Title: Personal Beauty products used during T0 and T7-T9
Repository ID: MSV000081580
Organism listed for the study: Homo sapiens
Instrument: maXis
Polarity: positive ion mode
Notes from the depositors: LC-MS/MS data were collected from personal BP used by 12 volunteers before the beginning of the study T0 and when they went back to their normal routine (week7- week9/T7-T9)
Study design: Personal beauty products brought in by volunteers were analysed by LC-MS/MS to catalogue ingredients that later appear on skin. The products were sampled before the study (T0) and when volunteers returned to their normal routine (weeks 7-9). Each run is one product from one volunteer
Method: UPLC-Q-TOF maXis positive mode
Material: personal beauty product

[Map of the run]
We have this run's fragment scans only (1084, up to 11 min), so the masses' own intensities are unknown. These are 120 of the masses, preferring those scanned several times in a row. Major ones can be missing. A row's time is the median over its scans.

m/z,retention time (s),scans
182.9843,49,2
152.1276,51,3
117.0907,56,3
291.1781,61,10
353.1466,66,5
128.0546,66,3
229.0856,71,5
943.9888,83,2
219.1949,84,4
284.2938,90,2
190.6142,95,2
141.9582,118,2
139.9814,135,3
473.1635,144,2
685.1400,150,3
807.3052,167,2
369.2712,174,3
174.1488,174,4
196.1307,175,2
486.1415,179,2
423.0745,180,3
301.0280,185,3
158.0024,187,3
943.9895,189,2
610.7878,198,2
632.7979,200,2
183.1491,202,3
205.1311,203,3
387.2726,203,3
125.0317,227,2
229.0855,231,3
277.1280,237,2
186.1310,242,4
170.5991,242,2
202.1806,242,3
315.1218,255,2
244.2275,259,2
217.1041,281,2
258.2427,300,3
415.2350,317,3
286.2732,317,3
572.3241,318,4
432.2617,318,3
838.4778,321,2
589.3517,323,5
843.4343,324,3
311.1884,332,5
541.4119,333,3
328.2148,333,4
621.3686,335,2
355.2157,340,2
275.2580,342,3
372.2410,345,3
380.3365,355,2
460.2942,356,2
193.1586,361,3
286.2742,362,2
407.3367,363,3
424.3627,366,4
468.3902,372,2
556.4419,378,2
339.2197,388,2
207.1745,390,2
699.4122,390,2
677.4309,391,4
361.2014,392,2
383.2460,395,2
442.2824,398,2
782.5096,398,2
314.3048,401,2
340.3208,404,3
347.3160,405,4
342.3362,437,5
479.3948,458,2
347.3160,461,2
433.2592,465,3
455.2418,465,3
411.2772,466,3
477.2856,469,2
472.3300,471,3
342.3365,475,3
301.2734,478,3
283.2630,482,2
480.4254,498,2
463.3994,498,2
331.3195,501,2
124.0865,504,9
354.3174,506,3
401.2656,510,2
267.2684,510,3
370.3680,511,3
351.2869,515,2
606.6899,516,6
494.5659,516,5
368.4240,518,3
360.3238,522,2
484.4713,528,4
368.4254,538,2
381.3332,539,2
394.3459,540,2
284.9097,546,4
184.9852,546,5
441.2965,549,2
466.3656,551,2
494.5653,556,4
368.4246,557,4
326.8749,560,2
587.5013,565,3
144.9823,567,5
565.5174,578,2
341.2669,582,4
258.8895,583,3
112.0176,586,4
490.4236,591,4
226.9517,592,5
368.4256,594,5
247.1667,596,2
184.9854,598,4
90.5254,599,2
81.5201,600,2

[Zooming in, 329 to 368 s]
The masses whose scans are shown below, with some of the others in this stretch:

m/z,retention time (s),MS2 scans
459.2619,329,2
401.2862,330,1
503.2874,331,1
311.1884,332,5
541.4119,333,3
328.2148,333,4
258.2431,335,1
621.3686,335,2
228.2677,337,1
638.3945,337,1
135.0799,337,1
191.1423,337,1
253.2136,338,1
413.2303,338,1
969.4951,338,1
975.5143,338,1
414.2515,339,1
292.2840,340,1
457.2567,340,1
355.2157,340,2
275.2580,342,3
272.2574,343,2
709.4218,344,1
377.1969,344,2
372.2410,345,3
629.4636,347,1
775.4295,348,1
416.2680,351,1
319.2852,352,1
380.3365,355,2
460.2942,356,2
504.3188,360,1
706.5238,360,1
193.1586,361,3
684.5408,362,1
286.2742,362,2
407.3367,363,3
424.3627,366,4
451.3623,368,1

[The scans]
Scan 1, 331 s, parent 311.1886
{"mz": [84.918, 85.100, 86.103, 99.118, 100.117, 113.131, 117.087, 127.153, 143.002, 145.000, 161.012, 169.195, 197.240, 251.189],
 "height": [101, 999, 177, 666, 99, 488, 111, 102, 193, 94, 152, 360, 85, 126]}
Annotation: Tentatively C12-ae1s (tentative), CCCCCCCCCCCCOCCOS(=O)(=O)O or a related isomer (C14H30O5S, [M+H]+). Another ion of the same compound would help confirm this.
Fragment ions:
169.195: C12H25+
143.002: C2H7O5S+
99.118: C7H15+
85.100: C6H13+

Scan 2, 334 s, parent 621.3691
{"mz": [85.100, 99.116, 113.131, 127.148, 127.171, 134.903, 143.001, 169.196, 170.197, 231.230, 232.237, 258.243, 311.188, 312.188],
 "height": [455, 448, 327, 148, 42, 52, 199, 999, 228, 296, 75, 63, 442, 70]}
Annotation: Elutes with scan 1, and together they fit one molecule, C14H30O5S, as [M+H]+ there and [2M+H]+ here. The ion is then C28H61O10S2+.
Candidates for C14H30O5S [2M+H]+, with the chance of each:
C12-ae1s (tentative), CCCCCCCCCCCCOCCOS(=O)(=O)O 0.11
other 0.89
Fragment ions:
231.230: C14H31O2+
169.196: C12H25+
143.001: C2H7O5S+
127.148: C9H19+
113.131: C8H17+
99.116: C7H15+
85.100: C6H13+

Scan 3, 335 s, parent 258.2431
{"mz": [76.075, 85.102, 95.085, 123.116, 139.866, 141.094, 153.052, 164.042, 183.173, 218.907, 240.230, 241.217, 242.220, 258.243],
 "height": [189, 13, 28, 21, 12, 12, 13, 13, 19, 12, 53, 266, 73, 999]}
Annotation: Ion C15H32NO2+, likely [M+H]+ of C15H31NO2; structure open. This scan alone may not settle the call.
Candidates for C15H31NO2 [M+H]+, with the chance of each:
NAE 13:0, CCCCCCCCCCCCC(=O)NCCO 0.27
other 0.73
Fragment ions:
258.243: C15H32NO2+ precursor
241.217: C15H29O2+ (NH3 lost)
183.173: C12H23O+ (C3H9NO lost)
123.116: C9H15+
95.085: C7H11+
85.102: C6H13+
76.075: C3H10NO+

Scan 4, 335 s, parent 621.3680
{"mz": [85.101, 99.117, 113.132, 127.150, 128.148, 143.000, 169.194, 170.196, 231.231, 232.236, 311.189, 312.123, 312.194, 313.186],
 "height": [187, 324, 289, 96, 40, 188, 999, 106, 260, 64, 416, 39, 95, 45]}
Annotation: Appears at about the same time as scan 1, and the two masses fit one molecule, C14H30O5S, as [M+H]+ there and [2M+H]+ here. The ion is then C28H61O10S2+.
Candidates for C14H30O5S [2M+H]+, with the chance of each:
C12-ae1s (tentative), CCCCCCCCCCCCOCCOS(=O)(=O)O 0.11
other 0.89
Fragment ions:
313.186: C13H29O8+
311.189: C14H31O5S+
231.231: C14H31O2+
169.194: C12H25+
143.000: C2H7O5S+
113.132: C8H17+
99.117: C7H15+
85.101: C6H13+

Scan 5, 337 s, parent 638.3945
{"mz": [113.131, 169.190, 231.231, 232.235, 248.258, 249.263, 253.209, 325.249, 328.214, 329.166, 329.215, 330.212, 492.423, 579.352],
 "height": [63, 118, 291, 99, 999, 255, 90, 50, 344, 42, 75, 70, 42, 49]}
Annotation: Appears at about the same time as scan 1, and together they fit one molecule, C14H30O5S, as [M+H]+ there and [2M+NH4]+ here. The ion is then C28H64NO10S2+.

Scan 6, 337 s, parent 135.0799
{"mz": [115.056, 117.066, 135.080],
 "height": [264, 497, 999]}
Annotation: Composition C9H11O+; not identified further. This scan alone may not settle the call.

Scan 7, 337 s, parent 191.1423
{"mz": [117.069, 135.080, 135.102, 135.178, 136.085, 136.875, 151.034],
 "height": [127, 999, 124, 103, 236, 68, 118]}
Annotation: Best ion formula, uncertain: C13H19O+. This scan alone may not settle the call.
Fragment ions:
135.080: C9H11O+ (C4H8 lost)
117.069: C9H9+ (C4H10O lost)

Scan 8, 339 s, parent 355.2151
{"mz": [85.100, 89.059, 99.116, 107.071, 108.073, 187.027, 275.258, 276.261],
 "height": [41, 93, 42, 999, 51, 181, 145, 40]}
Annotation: Likely 2-(2-dodecoxyethoxy)ethyl hydrogen sulfate, CCCCCCCCCCCCOCCOCCOS(=O)(=O)O or a close isomer (C16H34O6S, [M+H]+).
Fragment ions:
275.258: C16H35O3+ (SO3 lost)
187.027: C4H11O6S+
107.071: C4H11O3+
99.116: C7H15+
89.059: C4H9O2+

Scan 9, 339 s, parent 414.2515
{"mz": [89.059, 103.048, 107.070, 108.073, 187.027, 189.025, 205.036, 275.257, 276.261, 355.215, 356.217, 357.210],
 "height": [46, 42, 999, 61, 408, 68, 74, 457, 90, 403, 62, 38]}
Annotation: Ion C18H40NO7S+, likely [M+NH4]+ of C18H36O7S; structure open.
Candidates for C18H36O7S [M+NH4]+, with the chance of each:
CCCCCCCCCCCCOCCOCCOS(=O)(=O)OC(C)=O (in silico) 0.16
other 0.84
Fragment ions:
355.215: C16H35O6S+ (C2H5NO lost)
275.257: C16H35O3+
187.027: C4H11O6S+
107.070: C4H11O3+
89.059: C4H9O2+

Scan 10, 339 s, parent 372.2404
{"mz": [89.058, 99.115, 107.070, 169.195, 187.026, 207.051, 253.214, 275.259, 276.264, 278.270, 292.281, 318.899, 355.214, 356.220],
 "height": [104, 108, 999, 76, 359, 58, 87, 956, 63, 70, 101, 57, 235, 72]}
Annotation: Elutes with scan 8, and together they fit one molecule, C16H34O6S, as [M+H]+ there and [M+NH4]+ here. Tentatively 2-(2-dodecoxyethoxy)ethyl hydrogen sulfate, CCCCCCCCCCCCOCCOCCOS(=O)(=O)O or a related isomer (C16H34O6S, [M+NH4]+). This scan alone may not settle the call.
Fragment ions:
355.214: C16H35O6S+ (NH3 lost)
275.259: C16H35O3+ (H3NO3S lost)
187.026: C4H11O6S+
169.195: C12H25+
107.070: C4H11O3+
89.058: C4H9O2+

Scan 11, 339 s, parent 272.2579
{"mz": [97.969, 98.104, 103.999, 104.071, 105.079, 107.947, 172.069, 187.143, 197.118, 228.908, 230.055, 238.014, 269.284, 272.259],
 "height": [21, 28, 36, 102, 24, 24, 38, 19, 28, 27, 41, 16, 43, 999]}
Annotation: Best ion formula, uncertain: C16H34NO2+.

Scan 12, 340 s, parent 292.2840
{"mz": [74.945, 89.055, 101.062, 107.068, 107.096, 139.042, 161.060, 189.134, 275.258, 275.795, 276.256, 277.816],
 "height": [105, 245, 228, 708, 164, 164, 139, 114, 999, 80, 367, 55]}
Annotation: Best ion formula, uncertain: C16H38NO3+. This scan alone may not settle the call. Some main peaks are unassigned, so the spectrum may be mixed.

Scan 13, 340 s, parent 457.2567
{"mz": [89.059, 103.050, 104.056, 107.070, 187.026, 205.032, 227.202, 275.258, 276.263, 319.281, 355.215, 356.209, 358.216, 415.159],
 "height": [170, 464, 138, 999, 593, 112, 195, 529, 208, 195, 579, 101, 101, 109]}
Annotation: Low-mass fragments fit 107.070 C4H11O3+, 89.059 C4H9O2+. Commonly read as 89.059 (polyethylene glycol unit), though other structures fit.

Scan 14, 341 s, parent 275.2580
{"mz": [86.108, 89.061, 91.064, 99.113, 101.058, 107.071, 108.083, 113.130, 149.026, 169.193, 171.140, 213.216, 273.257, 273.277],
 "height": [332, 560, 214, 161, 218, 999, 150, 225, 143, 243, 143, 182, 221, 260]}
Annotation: Best ion formula, uncertain: C16H35O3+.

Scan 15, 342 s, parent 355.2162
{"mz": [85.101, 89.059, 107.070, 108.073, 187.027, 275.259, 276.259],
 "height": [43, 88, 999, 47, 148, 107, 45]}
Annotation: Likely 2-(2-dodecoxyethoxy)ethyl hydrogen sulfate, CCCCCCCCCCCCOCCOCCOS(=O)(=O)O or a close isomer (C16H34O6S, [M+H]+). Class: Organic sulfuric acids and derivatives.
Fragment ions:
275.259: C16H35O3+ (SO3 lost)
187.027: C4H11O6S+
107.070: C4H11O3+
89.059: C4H9O2+
85.101: C6H13+

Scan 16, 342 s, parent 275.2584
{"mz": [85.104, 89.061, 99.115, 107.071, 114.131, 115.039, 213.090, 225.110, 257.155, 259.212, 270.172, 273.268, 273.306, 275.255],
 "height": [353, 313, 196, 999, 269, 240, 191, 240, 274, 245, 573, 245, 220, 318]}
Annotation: Best ion formula, uncertain: C16H35O3+. Some main peaks are unassigned, so the spectrum may be mixed.

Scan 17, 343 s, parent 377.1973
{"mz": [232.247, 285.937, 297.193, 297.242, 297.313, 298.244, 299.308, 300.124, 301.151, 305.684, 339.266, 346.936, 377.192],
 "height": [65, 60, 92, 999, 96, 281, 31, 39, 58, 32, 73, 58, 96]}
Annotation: Comes out with scan 8, and the two masses fit one molecule, C16H34O6S, as [M+H]+ there and [M+Na]+ here. That would make the ion C16H34NaO6S+.
Candidates for C16H34O6S [M+Na]+, with the chance of each:
2-(2-dodecoxyethoxy)ethyl hydrogen sulfate, CCCCCCCCCCCCOCCOCCOS(=O)(=O)O 0.32
other 0.68
Fragment ions:
377.192: C16H34NaO6S+ precursor
297.242: C16H34NaO3+ (SO3 lost)

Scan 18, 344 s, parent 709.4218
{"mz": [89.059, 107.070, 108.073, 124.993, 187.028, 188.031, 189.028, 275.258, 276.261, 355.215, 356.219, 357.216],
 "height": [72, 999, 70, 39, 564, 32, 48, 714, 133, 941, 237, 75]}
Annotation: Appears at about the same time as scan 8, and together they fit one molecule, C16H34O6S, as [M+H]+ there and [2M+H]+ here. So this ion is probably C32H69O12S2+.
Fragment ions:
275.258: C16H35O3+
187.028: C4H11O6S+
107.070: C4H11O3+
89.059: C4H9O2+

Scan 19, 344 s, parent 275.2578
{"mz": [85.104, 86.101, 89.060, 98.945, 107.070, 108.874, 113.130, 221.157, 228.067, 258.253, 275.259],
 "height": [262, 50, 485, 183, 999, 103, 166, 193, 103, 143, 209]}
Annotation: Tentatively 2-(2-dodecoxyethoxy)ethanol, CCCCCCCCCCCCOCCOCCO or a related isomer (C16H34O3, [M+H]+). This scan alone may not settle the call.
Fragment ions:
275.259: C16H35O3+ precursor
107.070: C4H11O3+

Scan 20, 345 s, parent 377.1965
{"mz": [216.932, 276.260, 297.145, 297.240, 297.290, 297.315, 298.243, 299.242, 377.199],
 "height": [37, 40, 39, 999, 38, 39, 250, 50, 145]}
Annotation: Appears at about the same time as scan 8, and together they fit one molecule, C16H34O6S, as [M+H]+ there and [M+Na]+ here. Tentatively 2-(2-dodecoxyethoxy)ethyl hydrogen sulfate, CCCCCCCCCCCCOCCOCCOS(=O)(=O)O or a related isomer (C16H34O6S, [M+Na]+). Another ion of the same compound would help confirm this.
Fragment ions:
377.199: C16H34NaO6S+ precursor
297.240: C16H34NaO3+ (SO3 lost)

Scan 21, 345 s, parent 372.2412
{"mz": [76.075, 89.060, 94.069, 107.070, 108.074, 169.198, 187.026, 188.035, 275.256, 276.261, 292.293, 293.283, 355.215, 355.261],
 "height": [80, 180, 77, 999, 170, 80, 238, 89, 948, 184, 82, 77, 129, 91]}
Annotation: Appears at about the same time as scan 8, and the two masses fit one molecule, C16H34O6S, as [M+H]+ there and [M+NH4]+ here. Tentatively 2-(2-dodecoxyethoxy)ethyl hydrogen sulfate, CCCCCCCCCCCCOCCOCCOS(=O)(=O)O or a related isomer (C16H34O6S, [M+NH4]+).
Fragment ions:
355.215: C16H35O6S+ (NH3 lost)
275.256: C16H35O3+ (H3NO3S lost)
187.026: C4H11O6S+
107.070: C4H11O3+
89.060: C4H9O2+

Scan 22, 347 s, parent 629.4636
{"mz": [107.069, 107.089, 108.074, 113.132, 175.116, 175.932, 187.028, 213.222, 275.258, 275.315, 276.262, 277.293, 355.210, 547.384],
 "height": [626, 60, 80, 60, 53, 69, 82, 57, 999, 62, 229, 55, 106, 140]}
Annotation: Low-mass fragments fit 113.132 C8H17+, 107.069 C4H11O3+.

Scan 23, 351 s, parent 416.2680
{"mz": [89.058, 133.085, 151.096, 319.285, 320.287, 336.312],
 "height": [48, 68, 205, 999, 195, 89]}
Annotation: Tentatively 2-[2-(2-dodecoxyethoxy)ethoxy]ethyl hydrogen sulfate, CCCCCCCCCCCCOCCOCCOCCOS(=O)(=O)O or a related isomer (C18H38O7S, [M+NH4]+).
Fragment ions:
319.285: C18H39O4+ (H3NO3S lost)
151.096: C6H15O4+
133.085: C6H13O3+
89.058: C4H9O2+

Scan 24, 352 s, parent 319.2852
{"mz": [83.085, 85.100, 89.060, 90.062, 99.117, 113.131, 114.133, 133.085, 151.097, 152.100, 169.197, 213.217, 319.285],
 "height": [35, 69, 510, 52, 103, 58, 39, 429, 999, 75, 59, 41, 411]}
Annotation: Composition C18H39O4+; not identified further. Class: Organooxygen compounds.
Fragment ions:
319.285: C18H39O4+ precursor
151.097: C6H15O4+
113.131: C8H17+
99.117: C7H15+
85.100: C6H13+

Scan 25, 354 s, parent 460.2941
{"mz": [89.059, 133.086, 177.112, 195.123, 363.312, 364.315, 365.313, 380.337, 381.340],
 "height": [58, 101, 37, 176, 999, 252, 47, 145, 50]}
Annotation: Tentatively CCCCCCCCCCCCOCCOCCOCCOCCOS(=O)(=O)O or a related isomer (C20H42O8S, [M+NH4]+). Class: Organic sulfuric acids and derivatives.
Fragment ions:
363.312: C20H43O5+ (H3NO3S lost)
195.123: C8H19O5+
133.086: C6H13O3+
89.059: C4H9O2+

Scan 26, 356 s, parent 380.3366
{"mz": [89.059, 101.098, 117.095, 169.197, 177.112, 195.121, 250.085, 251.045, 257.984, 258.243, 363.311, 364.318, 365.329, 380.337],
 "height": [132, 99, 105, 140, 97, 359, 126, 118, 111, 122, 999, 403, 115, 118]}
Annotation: Best ion formula, uncertain: C20H46NO5+. This scan alone may not settle the call.

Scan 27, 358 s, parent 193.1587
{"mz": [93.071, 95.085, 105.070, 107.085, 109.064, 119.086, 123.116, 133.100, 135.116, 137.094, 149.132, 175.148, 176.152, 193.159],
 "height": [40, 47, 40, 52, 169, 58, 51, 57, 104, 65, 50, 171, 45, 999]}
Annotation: Composition C13H21O+; not identified further.
Candidates for C13H20O [M+H]+, with the chance of each:
Ionone, CC(=O)C=CC1C(C)=CCCC1(C)C 0.39
pseudoionone, CC(=O)C=CC=C(C)CCC=C(C)C 0.10
7-methyl-4-propan-2-yl-1,3,3a,4,5,7a-hexahydroinden-2-one, CC1=CCC(C(C)C)C2CC(=O)CC12 0.04
other 0.47
Fragment ions:
193.159: C13H21O+ precursor
175.148: C13H19+ (H2O lost)
149.132: C11H17+ (C2H4O lost)
135.116: C10H15+ (C3H6O lost)
123.116: C9H15+ (C4H6O lost)
119.086: C9H11+ (C4H10O lost)
109.064: C7H9O+ (C6H12 lost)
107.085: C8H11+ (C5H10O lost)
105.070: C8H9+ (C5H12O lost)
95.085: C7H11+ (C6H10O lost)
93.071: C7H9+

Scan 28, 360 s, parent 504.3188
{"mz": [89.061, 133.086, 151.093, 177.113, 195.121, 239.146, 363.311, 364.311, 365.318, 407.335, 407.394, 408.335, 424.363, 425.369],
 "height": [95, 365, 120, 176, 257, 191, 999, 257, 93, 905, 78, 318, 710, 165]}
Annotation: Best ion formula, uncertain: C22H50NO9S+. This scan alone may not settle the call.
Fragment ions:
408.335: C21H46NO6+ (CH4O3S lost)
407.335: C22H47O6+ (H3NO3S lost)
363.311: C20H43O5+
239.146: C14H23OS+
195.121: C12H19S+
177.113: C8H17O4+
133.086: C6H13O3+
89.061: C4H9O2+

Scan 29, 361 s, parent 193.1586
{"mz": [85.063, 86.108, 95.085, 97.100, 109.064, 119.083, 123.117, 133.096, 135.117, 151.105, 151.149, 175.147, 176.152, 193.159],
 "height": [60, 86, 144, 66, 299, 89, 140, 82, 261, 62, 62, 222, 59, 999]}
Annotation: Composition C13H21O+; not identified further.
Candidates for C13H20O [M+H]+, with the chance of each:
Ionone, CC(=O)C=CC1C(C)=CCCC1(C)C 0.20
pseudoionone, CC(=O)C=CC=C(C)CCC=C(C)C 0.10
7-methyl-4-propan-2-yl-1,3,3a,4,5,7a-hexahydroinden-2-one, CC1=CCC(C(C)C)C2CC(=O)CC12 0.04
other 0.66
Fragment ions:
193.159: C13H21O+ precursor
175.147: C13H19+ (H2O lost)
151.149: C11H19+ (C2H2O lost)
135.117: C10H15+ (C3H6O lost)
123.117: C9H15+ (C4H6O lost)
109.064: C7H9O+ (C6H12 lost)
97.100: C7H13+ (C6H8O lost)
95.085: C7H11+ (C6H10O lost)

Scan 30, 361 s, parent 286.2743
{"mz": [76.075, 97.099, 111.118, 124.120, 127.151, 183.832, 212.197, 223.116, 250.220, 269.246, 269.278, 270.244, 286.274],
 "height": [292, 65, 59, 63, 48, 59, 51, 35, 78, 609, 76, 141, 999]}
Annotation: Composition C17H36NO2+; not identified further.
Candidates for C17H32O2 [M+NH4]+, with the chance of each:
2,4-Heptadecanedione, CCCCCCCCCCCCCC(=O)CC(C)=O 0.10
other 0.90
Fragment ions:
286.274: C17H36NO2+ precursor
270.244: C16H32NO2+ (CH4 lost)
269.246: C17H33O2+ (NH3 lost)
111.118: C8H15+
76.075: C3H10NO+

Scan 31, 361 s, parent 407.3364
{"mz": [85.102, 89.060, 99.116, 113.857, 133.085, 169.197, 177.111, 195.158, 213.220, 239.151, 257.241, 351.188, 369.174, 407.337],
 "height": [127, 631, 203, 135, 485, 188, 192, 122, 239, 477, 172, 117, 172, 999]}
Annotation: Tentatively Laureth-5, CCCCCCCCCCCCOCCOCCOCCOCCOCCO or a related isomer (C22H46O6, [M+H]+). Class: Organooxygen compounds.
Candidates for C22H46O6 [M+H]+, with the chance of each:
Laureth-5, CCCCCCCCCCCCOCCOCCOCCOCCOCCO 0.21
CCCCCCCC(C)CCCOCCOCCOCCOCCOCCO 0.11
CCCCCCC(C)CCCCOCCOCCOCCOCCOCCO 0.04
CCCC(C)CCCCCCCOCCOCCOCCOCCOCCO 0.04
other 0.60
Fragment ions:
407.337: C22H47O6+ precursor
213.220: C14H29O+
99.116: C7H15+
85.102: C6H13+

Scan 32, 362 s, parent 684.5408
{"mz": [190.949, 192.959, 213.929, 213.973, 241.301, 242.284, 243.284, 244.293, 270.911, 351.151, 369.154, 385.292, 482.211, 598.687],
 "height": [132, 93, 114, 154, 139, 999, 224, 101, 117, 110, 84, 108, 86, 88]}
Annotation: Ranked ion formulas (unconfirmed): C39H74NO8+, score 0.10.

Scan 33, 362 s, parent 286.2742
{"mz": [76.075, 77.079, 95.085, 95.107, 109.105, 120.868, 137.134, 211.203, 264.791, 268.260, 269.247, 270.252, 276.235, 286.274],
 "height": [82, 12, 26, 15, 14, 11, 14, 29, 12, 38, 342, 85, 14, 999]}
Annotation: Ion C17H36NO2+, likely [M+H]+ of C17H35NO2; structure open.
Candidates for C17H35NO2 [M+H]+, with the chance of each:
Pentadecanoyl Ethanolamide, CCCCCCCCCCCCCCC(=O)NCCO 0.13
other 0.87
Fragment ions:
286.274: C17H36NO2+ precursor
269.247: C17H33O2+ (NH3 lost)
137.134: C10H17+
95.085: C7H11+
76.075: C3H10NO+

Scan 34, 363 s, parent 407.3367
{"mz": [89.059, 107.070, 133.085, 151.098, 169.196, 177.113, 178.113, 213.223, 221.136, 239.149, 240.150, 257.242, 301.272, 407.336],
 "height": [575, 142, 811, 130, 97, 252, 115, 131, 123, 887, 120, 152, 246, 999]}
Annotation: [M+H]+ of C22H46O6. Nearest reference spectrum Laureth-5, C(COCCCCCCCCCCCC)OCCOCCOCCOCCO; the fit is partial, so an isomer is as likely. Chain, branch and double-bond positions are not determined.
Fragment ions:
407.336: C22H47O6+ precursor
239.149: C10H23O6+
169.196: C12H25+

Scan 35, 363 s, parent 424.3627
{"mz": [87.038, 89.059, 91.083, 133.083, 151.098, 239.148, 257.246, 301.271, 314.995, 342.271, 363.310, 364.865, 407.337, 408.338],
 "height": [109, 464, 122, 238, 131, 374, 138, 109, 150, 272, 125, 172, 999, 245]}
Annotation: Appears at about the same time as scan 31, and together they fit one molecule, C22H46O6, as [M+H]+ there and [M+NH4]+ here. Likely Laureth-5, CCCCCCCCCCCCOCCOCCOCCOCCOCCO or a close isomer (C22H46O6, [M+NH4]+).
Fragment ions:
407.337: C22H47O6+ (NH3 lost)
363.310: C20H43O5+ (C2H7NO lost)
239.148: C10H23O6+

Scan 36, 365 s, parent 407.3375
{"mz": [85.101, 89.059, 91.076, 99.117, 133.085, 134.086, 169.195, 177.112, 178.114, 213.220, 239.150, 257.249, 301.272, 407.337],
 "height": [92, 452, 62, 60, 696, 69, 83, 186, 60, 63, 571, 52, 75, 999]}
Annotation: Comes out with scan 35, and together they fit one molecule, C22H46O6, as [M+NH4]+ there and [M+H]+ here. [M+H]+ of C22H46O6. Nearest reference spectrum Laureth-5, CCCCCCCCCCCCOCCOCCOCCOCCOCCO; the fit is partial, so an isomer is as likely. The spectrum does not place double bonds or branches.
Fragment ions:
407.337: C22H47O6+ precursor
239.150: C10H23O6+
169.195: C12H25+
99.117: C7H15+
85.101: C6H13+

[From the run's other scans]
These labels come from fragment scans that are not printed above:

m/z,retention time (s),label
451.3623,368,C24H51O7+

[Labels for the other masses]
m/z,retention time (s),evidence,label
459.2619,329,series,"probably a PEG-type polymer or detergent, in a series with steps of C2H4O"
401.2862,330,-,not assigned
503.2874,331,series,"probably a PEG-type polymer or detergent, in a series with steps of C2H4O"
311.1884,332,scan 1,"tentatively C12-ae1s (tentative) or an isomer, C14H30O5S [M+H]+, usually a lab contaminant"
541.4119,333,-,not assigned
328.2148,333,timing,"probably [M+NH4]+ of the molecule that gives 311.1884 (tentatively C12-ae1s (tentative) or an isomer), usually a lab contaminant"
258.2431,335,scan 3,probably C15H31NO2 [M+H]+
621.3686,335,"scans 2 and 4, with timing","probably [2M+H]+ of the molecule that gives 311.1884 (tentatively C12-ae1s (tentative) or an isomer), usually a lab contaminant"
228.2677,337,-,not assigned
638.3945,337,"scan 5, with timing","probably [2M+NH4]+ of the molecule that gives 311.1884 (tentatively C12-ae1s (tentative) or an isomer), usually a lab contaminant"
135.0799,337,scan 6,probably C9H11O+
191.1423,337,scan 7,tentatively C13H19O+
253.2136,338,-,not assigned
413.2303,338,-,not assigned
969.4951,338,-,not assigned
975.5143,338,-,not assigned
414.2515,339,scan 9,probably C18H36O7S [M+NH4]+
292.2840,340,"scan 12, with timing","probably [M+NH4]+ of the molecule that gives 275.2580 (tentatively 2-(2-dodecoxyethoxy)ethanol or an isomer), usually a lab contaminant"
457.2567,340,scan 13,not assigned
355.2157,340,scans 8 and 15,"likely 2-(2-dodecoxyethoxy)ethyl hydrogen sulfate or an isomer, C16H34O6S [M+H]+, usually a lab contaminant"
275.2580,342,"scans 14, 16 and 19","tentatively 2-(2-dodecoxyethoxy)ethanol or an isomer, C16H34O3 [M+H]+, usually a lab contaminant"
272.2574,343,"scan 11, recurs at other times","tentatively C16H34NO2+ (perhaps background, or a peak's tail)"
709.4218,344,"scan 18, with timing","probably [2M+H]+ of the molecule that gives 355.2157 (likely 2-(2-dodecoxyethoxy)ethyl hydrogen sulfate or an isomer), usually a lab contaminant"
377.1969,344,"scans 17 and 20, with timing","probably [M+Na]+ of the molecule that gives 355.2157 (likely 2-(2-dodecoxyethoxy)ethyl hydrogen sulfate or an isomer), usually a lab contaminant"
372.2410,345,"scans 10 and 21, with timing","probably [M+NH4]+ of the molecule that gives 355.2157 (likely 2-(2-dodecoxyethoxy)ethyl hydrogen sulfate or an isomer), usually a lab contaminant"
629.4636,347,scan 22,not assigned
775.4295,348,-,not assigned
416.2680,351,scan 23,"tentatively 2-[2-(2-dodecoxyethoxy)ethoxy]ethyl hydrogen sulfate or an isomer, C18H38O7S [M+NH4]+, usually a lab contaminant"
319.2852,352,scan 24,C18H39O4+
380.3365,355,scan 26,tentatively C20H46NO5+
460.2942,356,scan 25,"tentatively CCCCCCCCCCCCOCCOCCOCCOCCOS(=O)(=O)O or an isomer, C20H42O8S [M+NH4]+, usually a lab contaminant"
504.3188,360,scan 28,"tentatively C22H50NO9S+, in a PEG-type series, so probably a contaminant"
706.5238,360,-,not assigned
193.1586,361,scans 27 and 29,C13H21O+
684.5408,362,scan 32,not assigned
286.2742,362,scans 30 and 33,probably C17H35NO2 [M+H]+
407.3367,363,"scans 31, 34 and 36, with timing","probably [M+H]+ of the molecule that gives 424.3627 (likely Laureth-5 or an isomer), usually a lab contaminant"
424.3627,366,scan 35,"likely Laureth-5 or an isomer, C22H46O6 [M+NH4]+, usually a lab contaminant"

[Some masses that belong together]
- At 332 s, 4 masses probably come from one molecule, tentatively C12-ae1s (tentative) or an isomer (C14H30O5S), usually a lab contaminant: 311.1884 [M+H]+, 328.2148 [M+NH4]+, 621.3686 [2M+H]+ and 638.3945 [2M+NH4]+.
- At 340 s, 4 masses probably come from one molecule, likely 2-(2-dodecoxyethoxy)ethyl hydrogen sulfate or an isomer (C16H34O6S), usually a lab contaminant: 355.2157 [M+H]+, 377.1969 [M+Na]+, 372.2410 [M+NH4]+ and 709.4218 [2M+H]+.
- At 342 s, 2 masses probably come from one molecule, tentatively 2-(2-dodecoxyethoxy)ethanol or an isomer (C16H34O3), usually a lab contaminant: 275.2580 [M+H]+ and 292.2840 [M+NH4]+.
- At 366 s, 2 masses probably come from one molecule, likely Laureth-5 or an isomer (C22H46O6), usually a lab contaminant: 424.3627 [M+NH4]+ and 407.3367 [M+H]+.